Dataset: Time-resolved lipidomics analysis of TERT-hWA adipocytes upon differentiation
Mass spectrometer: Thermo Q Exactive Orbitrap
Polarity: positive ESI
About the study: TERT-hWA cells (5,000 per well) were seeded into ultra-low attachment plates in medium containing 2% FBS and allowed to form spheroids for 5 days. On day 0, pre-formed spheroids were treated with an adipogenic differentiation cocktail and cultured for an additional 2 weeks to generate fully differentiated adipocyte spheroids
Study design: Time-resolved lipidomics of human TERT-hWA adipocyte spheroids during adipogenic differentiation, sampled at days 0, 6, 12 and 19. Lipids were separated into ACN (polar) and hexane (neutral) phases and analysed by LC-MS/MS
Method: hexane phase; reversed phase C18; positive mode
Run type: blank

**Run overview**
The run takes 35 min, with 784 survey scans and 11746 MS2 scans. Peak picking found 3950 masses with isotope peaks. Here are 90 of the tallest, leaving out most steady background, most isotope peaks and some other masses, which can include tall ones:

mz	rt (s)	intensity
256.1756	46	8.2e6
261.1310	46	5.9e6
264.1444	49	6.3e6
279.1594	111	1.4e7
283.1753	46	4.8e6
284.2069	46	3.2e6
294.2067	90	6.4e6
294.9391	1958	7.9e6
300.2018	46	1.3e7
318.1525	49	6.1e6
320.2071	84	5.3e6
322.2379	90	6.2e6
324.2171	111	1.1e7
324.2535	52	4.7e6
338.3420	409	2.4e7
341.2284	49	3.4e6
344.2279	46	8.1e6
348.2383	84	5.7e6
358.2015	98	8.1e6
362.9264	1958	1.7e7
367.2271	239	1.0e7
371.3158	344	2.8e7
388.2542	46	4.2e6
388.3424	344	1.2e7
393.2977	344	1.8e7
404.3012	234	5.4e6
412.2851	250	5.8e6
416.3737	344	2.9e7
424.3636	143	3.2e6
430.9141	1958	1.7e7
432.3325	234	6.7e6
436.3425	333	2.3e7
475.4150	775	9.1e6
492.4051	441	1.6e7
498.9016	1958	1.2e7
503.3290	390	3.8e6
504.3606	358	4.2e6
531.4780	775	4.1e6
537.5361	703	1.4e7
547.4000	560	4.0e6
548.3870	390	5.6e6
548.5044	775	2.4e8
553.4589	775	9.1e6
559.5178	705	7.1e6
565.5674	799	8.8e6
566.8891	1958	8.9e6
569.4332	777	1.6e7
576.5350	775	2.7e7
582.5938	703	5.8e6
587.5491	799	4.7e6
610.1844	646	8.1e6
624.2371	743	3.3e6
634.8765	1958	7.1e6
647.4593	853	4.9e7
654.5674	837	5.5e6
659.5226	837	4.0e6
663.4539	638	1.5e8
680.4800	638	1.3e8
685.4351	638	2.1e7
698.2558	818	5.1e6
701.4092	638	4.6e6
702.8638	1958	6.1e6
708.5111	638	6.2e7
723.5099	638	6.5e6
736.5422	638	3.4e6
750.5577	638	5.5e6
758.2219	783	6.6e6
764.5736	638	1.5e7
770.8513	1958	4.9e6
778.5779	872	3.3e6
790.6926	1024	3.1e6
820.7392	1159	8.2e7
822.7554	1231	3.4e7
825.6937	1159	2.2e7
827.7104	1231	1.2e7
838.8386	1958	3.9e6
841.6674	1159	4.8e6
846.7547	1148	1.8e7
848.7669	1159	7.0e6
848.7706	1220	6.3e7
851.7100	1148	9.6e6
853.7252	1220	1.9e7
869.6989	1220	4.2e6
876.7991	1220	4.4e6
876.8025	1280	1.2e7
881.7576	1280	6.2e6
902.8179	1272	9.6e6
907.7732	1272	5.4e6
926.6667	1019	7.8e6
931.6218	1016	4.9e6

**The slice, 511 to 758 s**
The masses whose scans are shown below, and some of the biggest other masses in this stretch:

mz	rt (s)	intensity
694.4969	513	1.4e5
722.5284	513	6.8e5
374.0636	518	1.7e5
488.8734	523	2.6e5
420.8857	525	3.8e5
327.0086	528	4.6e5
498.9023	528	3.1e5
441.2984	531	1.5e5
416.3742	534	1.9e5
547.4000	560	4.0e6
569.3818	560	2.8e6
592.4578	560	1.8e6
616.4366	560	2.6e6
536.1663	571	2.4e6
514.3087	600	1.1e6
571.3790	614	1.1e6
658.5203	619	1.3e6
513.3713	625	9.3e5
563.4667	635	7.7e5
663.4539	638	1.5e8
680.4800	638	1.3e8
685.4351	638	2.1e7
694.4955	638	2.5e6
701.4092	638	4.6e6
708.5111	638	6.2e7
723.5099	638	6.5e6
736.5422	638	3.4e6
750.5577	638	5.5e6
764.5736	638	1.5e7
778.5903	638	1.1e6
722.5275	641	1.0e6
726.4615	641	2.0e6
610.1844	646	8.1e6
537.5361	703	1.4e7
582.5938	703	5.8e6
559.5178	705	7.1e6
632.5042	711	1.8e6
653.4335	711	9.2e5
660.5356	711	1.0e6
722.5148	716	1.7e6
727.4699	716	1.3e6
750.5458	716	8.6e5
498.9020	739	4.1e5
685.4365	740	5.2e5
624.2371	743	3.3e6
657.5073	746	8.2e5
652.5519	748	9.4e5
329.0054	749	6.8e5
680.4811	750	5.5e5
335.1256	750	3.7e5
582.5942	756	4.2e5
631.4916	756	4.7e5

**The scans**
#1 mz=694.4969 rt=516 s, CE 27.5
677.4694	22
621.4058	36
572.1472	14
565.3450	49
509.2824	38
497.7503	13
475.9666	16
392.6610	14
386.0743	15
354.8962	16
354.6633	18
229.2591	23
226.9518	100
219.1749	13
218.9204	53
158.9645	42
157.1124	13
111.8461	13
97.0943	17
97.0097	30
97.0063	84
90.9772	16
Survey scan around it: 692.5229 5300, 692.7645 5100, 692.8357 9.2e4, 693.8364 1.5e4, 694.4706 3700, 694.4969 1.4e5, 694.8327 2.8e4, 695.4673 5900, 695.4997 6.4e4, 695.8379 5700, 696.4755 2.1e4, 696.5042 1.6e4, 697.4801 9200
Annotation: Ion formula probably C43H69NO4P+. Another ion of the same compound would help confirm this. Some main peaks are unassigned, so the spectrum may be mixed.

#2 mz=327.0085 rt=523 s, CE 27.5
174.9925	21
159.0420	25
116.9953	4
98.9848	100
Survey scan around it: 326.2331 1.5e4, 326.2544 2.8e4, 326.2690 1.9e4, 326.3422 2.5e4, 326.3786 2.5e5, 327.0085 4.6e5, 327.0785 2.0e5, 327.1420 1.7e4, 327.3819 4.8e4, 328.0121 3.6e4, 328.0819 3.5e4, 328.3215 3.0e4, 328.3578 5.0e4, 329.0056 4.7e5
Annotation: Ion formula probably C9H19Cl3O4P+.

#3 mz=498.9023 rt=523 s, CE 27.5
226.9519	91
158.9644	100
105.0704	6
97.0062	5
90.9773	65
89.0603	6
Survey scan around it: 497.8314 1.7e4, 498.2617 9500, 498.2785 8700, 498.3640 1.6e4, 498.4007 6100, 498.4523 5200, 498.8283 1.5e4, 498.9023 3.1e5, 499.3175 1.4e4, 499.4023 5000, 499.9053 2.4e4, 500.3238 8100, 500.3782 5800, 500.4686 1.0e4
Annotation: Likely salt cluster ion.

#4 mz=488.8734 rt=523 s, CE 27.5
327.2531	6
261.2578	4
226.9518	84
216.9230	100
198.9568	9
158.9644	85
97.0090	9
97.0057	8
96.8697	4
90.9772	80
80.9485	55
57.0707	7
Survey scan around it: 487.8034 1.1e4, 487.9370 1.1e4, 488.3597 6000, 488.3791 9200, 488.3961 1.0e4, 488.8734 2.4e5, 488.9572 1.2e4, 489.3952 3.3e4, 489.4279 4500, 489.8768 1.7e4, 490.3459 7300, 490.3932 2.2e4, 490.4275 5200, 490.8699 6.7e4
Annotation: Likely inorganic or metal-containing ion.

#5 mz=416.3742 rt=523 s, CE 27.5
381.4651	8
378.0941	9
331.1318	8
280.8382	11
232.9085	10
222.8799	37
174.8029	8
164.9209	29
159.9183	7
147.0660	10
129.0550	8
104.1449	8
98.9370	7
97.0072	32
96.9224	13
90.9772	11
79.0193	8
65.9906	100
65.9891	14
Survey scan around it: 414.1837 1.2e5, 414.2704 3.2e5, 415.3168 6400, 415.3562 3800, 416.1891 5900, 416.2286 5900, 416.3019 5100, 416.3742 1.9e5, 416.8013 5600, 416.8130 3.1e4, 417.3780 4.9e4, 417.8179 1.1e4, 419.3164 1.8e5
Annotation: Ion formula probably C24H50NO4+. This scan alone may not settle the call. Some main peaks are unassigned, so the spectrum may be mixed.

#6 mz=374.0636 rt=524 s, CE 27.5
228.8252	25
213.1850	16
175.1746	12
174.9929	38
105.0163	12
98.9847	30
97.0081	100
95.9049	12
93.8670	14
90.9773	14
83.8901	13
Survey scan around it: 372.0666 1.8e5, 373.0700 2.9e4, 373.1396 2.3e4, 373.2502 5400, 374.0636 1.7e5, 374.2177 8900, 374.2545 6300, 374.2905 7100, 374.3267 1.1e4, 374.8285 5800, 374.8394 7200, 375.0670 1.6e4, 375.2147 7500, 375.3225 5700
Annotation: Likely inorganic or metal-containing ion. This scan alone may not settle the call.

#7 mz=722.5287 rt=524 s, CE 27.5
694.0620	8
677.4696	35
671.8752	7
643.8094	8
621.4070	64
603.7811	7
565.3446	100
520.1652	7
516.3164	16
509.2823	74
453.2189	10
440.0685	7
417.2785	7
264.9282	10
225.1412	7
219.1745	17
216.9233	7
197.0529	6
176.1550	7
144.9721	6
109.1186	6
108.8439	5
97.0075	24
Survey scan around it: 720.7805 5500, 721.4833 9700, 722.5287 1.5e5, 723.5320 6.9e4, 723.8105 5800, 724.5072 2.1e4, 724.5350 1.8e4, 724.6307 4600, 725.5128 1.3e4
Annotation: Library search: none. Formula candidates: C45H73NO4P+, score 0.14.

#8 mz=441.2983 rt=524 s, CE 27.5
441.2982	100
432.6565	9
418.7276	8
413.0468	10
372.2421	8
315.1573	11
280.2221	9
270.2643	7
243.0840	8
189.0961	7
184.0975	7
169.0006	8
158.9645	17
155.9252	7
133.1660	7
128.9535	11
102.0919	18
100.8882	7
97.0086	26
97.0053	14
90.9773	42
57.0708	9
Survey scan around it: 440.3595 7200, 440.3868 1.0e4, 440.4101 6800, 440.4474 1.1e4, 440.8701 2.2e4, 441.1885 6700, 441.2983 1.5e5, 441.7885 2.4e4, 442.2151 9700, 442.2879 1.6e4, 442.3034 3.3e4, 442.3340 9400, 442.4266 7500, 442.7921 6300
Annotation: Ion formula C26H42NaO4+; adduct and structure open. This scan alone may not settle the call.

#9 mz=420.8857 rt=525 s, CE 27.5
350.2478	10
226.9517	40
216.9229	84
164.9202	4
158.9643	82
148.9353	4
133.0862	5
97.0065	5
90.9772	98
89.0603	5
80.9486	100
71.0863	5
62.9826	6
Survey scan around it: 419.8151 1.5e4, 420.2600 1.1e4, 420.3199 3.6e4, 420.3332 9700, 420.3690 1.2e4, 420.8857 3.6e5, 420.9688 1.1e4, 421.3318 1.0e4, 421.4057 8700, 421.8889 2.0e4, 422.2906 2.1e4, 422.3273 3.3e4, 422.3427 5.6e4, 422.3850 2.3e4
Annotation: Likely inorganic or metal-containing ion.

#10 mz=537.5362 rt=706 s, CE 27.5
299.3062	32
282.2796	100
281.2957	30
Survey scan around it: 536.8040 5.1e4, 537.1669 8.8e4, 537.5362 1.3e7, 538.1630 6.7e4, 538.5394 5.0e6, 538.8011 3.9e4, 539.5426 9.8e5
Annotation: Likely N-[2-(hexadecanoylamino)ethyl]hexadecanamide, CCCCCCCCCCCCCCCC(=O)NCCNC(=O)CCCCCCCCCCCCCCC or a close isomer (C34H68N2O2, [M+H]+). Likely class: Fatty Acyls.
Assigned peaks:
  m/z 299.3062 C18H39N2O+
  m/z 282.2796 C18H36NO+
  m/z 281.2957 C18H37N2+

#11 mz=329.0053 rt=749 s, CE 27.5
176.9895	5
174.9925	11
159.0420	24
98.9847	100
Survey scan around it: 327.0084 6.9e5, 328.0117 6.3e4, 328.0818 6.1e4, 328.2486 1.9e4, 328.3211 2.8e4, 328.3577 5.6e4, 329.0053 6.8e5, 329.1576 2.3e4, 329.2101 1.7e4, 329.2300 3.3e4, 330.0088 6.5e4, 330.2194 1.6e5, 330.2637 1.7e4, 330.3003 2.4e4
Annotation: Ion formula probably C9H19Cl3O4P+. What was isolated is the M+2 isotope of that ion.

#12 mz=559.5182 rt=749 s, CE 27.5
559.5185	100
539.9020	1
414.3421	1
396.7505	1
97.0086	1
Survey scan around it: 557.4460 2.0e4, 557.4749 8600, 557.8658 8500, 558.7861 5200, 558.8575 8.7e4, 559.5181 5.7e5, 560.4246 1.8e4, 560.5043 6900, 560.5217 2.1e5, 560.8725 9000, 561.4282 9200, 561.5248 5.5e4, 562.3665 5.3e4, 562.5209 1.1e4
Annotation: This mass peaks at the same time as that of scan 10, and the two masses fit one molecule, C34H68N2O2, as [M+H]+ there and [M+Na]+ here. That would make the ion C34H68N2NaO2+.

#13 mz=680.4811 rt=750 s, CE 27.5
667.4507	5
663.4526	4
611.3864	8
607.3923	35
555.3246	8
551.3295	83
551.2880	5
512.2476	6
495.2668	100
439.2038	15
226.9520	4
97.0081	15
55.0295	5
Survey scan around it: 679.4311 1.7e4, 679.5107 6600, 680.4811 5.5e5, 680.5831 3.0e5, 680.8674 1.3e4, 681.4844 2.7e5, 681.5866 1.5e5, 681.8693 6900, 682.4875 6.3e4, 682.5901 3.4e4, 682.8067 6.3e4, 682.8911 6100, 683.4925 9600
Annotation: [M+NH4]+ of C42H63O4P; best candidate, uncertain: Tris(2,4-di-tert-butylphenyl)phosphate, CC(C)(C)c1ccc(OP(=O)(Oc2ccc(C(C)(C)C)cc2C(C)(C)C)Oc2ccc(C(C)(C)C)cc2C(C)(C)C)c(C(C)(C)C)c1. Likely class: Organic phosphoric acids and derivatives.
Possible structures for C42H63O4P [M+NH4]+ (probability):
  0.63 Tris(2,4-di-tert-butylphenyl)phosphate, CC(C)(C)c1ccc(OP(=O)(Oc2ccc(C(C)(C)C)cc2C(C)(C)C)Oc2ccc(C(C)(C)C)cc2C(C)(C)C)c(C(C)(C)C)c1
  0.37 something else
Assigned peaks:
  m/z 607.3923 C38H56O4P+ loss of C4H11N
  m/z 551.3295 C34H48O4P+
  m/z 495.2668 C30H40O4P+
  m/z 439.2038 C26H32O4P+

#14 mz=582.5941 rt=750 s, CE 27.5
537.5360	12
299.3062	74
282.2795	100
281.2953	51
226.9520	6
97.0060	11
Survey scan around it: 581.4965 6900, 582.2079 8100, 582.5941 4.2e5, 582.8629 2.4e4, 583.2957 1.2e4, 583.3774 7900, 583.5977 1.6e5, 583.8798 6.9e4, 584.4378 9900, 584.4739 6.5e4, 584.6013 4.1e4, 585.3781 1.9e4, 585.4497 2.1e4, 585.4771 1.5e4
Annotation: Tentatively N-[2-(hexadecanoylamino)ethyl]octadecanamide, CCCCCCCCCCCCCCCCCC(=O)NCCNC(=O)CCCCCCCCCCCCCCC or a related isomer (C36H72N2O2, [M+NH4]+).
Assigned peaks:
  m/z 537.5360 C34H69N2O2+ loss of C2H7N
  m/z 299.3062 C18H39N2O+
  m/z 282.2795 C18H36NO+
  m/z 281.2953 C18H37N2+

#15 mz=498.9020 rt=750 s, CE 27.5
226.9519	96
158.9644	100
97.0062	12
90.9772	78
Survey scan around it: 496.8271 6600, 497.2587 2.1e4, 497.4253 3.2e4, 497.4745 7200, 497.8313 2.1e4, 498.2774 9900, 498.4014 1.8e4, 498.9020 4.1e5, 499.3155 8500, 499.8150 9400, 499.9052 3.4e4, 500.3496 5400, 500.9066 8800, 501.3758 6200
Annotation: Likely salt cluster ion.

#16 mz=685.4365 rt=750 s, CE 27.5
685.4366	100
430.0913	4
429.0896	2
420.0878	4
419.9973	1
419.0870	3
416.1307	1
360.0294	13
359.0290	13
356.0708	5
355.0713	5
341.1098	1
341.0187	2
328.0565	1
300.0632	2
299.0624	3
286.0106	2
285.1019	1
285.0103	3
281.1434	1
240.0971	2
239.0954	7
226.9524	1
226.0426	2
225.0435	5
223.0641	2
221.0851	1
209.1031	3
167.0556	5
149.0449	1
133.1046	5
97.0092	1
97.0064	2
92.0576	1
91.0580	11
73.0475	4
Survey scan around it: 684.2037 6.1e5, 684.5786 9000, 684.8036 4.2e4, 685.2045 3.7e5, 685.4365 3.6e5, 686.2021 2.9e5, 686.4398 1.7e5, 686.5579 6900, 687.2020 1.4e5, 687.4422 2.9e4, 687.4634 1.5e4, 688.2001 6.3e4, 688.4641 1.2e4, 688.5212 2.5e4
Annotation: Ion formula C42H63NaO4P+; adduct and structure open. Another ion of the same compound would help confirm this. The spectrum may be mixed.

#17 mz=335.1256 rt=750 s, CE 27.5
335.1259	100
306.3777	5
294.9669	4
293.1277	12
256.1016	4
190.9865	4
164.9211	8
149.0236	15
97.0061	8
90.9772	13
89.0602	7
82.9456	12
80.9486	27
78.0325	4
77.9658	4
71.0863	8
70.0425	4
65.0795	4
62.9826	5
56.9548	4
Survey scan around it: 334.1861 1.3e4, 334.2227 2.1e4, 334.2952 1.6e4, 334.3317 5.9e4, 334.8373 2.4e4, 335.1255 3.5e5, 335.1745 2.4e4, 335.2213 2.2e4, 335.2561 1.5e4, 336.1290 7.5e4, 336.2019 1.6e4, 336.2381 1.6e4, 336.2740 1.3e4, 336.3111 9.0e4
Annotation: Ion formula C19H20NaO4+; adduct and structure open. Another ion of the same compound would help confirm this.

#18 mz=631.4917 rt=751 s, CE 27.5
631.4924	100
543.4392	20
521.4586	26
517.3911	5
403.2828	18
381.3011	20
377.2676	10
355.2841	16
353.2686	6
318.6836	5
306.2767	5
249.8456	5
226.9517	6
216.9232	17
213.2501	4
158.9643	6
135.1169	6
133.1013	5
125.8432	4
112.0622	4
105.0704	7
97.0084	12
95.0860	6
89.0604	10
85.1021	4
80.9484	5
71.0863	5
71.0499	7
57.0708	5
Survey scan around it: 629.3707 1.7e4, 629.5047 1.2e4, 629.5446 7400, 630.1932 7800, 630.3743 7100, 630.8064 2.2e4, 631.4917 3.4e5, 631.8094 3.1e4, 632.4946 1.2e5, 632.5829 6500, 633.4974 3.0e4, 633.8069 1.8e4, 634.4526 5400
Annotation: Likely formula C37H68O6 ([M+Na]+, ion C37H68NaO6+). Likely class: Glycerolipids.
Assigned peaks:
  m/z 631.4924 C37H68NaO6+ precursor
  m/z 543.4392 C33H60NaO4+ loss of C4H8O2
  m/z 521.4586 C33H61O4+
  m/z 403.2828 C23H40NaO4+
  m/z 381.3011 C23H41O4+
  m/z 377.2676 C21H38NaO4+
  m/z 355.2841 C21H39O4+
  m/z 353.2686 C21H37O4+
  m/z 135.1169 C10H15+
  m/z 133.1013 C10H13+
  m/z 105.0704 C8H9+
  m/z 95.0860 C7H11+
  m/z 85.1021 C6H13+
  m/z 71.0863 C5H11+
  m/z 71.0499 C4H7O+
  m/z 57.0708 C4H9+

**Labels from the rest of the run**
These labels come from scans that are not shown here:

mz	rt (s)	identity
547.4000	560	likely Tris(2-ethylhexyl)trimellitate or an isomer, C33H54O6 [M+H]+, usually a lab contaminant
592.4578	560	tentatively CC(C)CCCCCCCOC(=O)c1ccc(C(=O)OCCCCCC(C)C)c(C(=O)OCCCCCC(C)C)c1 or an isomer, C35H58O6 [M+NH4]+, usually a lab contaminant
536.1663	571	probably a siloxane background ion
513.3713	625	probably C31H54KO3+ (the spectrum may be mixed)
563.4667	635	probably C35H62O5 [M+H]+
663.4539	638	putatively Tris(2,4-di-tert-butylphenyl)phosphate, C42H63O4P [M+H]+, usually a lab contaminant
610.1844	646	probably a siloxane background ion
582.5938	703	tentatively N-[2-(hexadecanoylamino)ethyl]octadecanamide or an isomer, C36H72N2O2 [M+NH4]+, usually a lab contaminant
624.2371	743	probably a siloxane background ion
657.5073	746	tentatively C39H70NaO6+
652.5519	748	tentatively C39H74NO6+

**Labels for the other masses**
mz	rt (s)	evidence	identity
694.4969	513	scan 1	tentatively C43H69NO4P+ (the spectrum may be mixed)
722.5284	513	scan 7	no label
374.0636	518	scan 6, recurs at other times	probably an inorganic or metal-containing ion (perhaps background, or a peak's tail)
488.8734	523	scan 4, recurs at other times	probably an inorganic or metal-containing ion (perhaps background, or a peak's tail)
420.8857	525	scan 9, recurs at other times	probably an inorganic or metal-containing ion (perhaps background, or a peak's tail)
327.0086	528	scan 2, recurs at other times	tentatively C9H19Cl3O4P+ (perhaps background, or a peak's tail)
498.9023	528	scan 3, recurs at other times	probably a salt cluster ion (perhaps background, or a peak's tail)
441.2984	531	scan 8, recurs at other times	probably C26H42NaO4+ (perhaps background, or a peak's tail)
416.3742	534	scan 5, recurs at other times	tentatively C24H50NO4+ (the spectrum may be mixed) (perhaps background, or a peak's tail)
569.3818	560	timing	probably [M+Na]+ of the molecule that gives 547.4000 (likely Tris(2-ethylhexyl)trimellitate or an isomer), usually a lab contaminant
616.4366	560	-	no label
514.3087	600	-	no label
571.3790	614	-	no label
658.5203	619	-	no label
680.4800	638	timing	probably [M+NH4]+ of the molecule that gives 663.4539 (putatively Tris(2,4-di-tert-butylphenyl)phosphate), usually a lab contaminant
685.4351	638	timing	probably [M+Na]+ of the molecule that gives 663.4539 (putatively Tris(2,4-di-tert-butylphenyl)phosphate), usually a lab contaminant
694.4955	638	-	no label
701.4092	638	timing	probably [M+K]+ of the molecule that gives 663.4539 (putatively Tris(2,4-di-tert-butylphenyl)phosphate), usually a lab contaminant
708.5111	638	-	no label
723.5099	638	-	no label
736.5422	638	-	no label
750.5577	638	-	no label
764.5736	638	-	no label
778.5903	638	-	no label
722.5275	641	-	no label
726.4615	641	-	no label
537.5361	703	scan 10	likely N-[2-(hexadecanoylamino)ethyl]hexadecanamide or an isomer, C34H68N2O2 [M+H]+, usually a lab contaminant
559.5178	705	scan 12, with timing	probably [M+Na]+ of the molecule that gives 537.5361 (likely N-[2-(hexadecanoylamino)ethyl]hexadecanamide or an isomer), usually a lab contaminant
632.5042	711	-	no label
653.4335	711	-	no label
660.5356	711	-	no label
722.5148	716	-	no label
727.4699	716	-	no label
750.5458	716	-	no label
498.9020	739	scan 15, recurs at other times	probably a salt cluster ion (perhaps background, or a peak's tail)
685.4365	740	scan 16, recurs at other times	probably C42H63NaO4P+ (the spectrum may be mixed) (perhaps background, or a peak's tail)
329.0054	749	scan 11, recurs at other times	perhaps an isotope peak of C9H19Cl3O4P+ (perhaps background, or a peak's tail)
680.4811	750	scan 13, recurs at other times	tentatively Tris(2,4-di-tert-butylphenyl)phosphate, C42H63O4P [M+NH4]+, usually a lab contaminant (perhaps background, or a peak's tail)
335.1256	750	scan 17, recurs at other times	probably C19H20NaO4+ (perhaps background, or a peak's tail)
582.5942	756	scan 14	tentatively N-[2-(hexadecanoylamino)ethyl]octadecanamide or an isomer, C36H72N2O2 [M+NH4]+, usually a lab contaminant
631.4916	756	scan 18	probably C37H68O6 [M+Na]+

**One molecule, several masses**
- At 560 s, 2 masses probably come from one molecule, likely Tris(2-ethylhexyl)trimellitate or an isomer (C33H54O6), usually a lab contaminant: 547.4000 [M+H]+ and 569.3818 [M+Na]+.
- At 638 s, 4 masses probably come from one molecule, putatively Tris(2,4-di-tert-butylphenyl)phosphate (C42H63O4P), usually a lab contaminant: 663.4539 [M+H]+, 685.4351 [M+Na]+, 680.4800 [M+NH4]+ and 701.4092 [M+K]+.
- At 703 s, 2 masses probably come from one molecule, likely N-[2-(hexadecanoylamino)ethyl]hexadecanamide or an isomer (C34H68N2O2), usually a lab contaminant: 537.5361 [M+H]+ and 559.5178 [M+Na]+.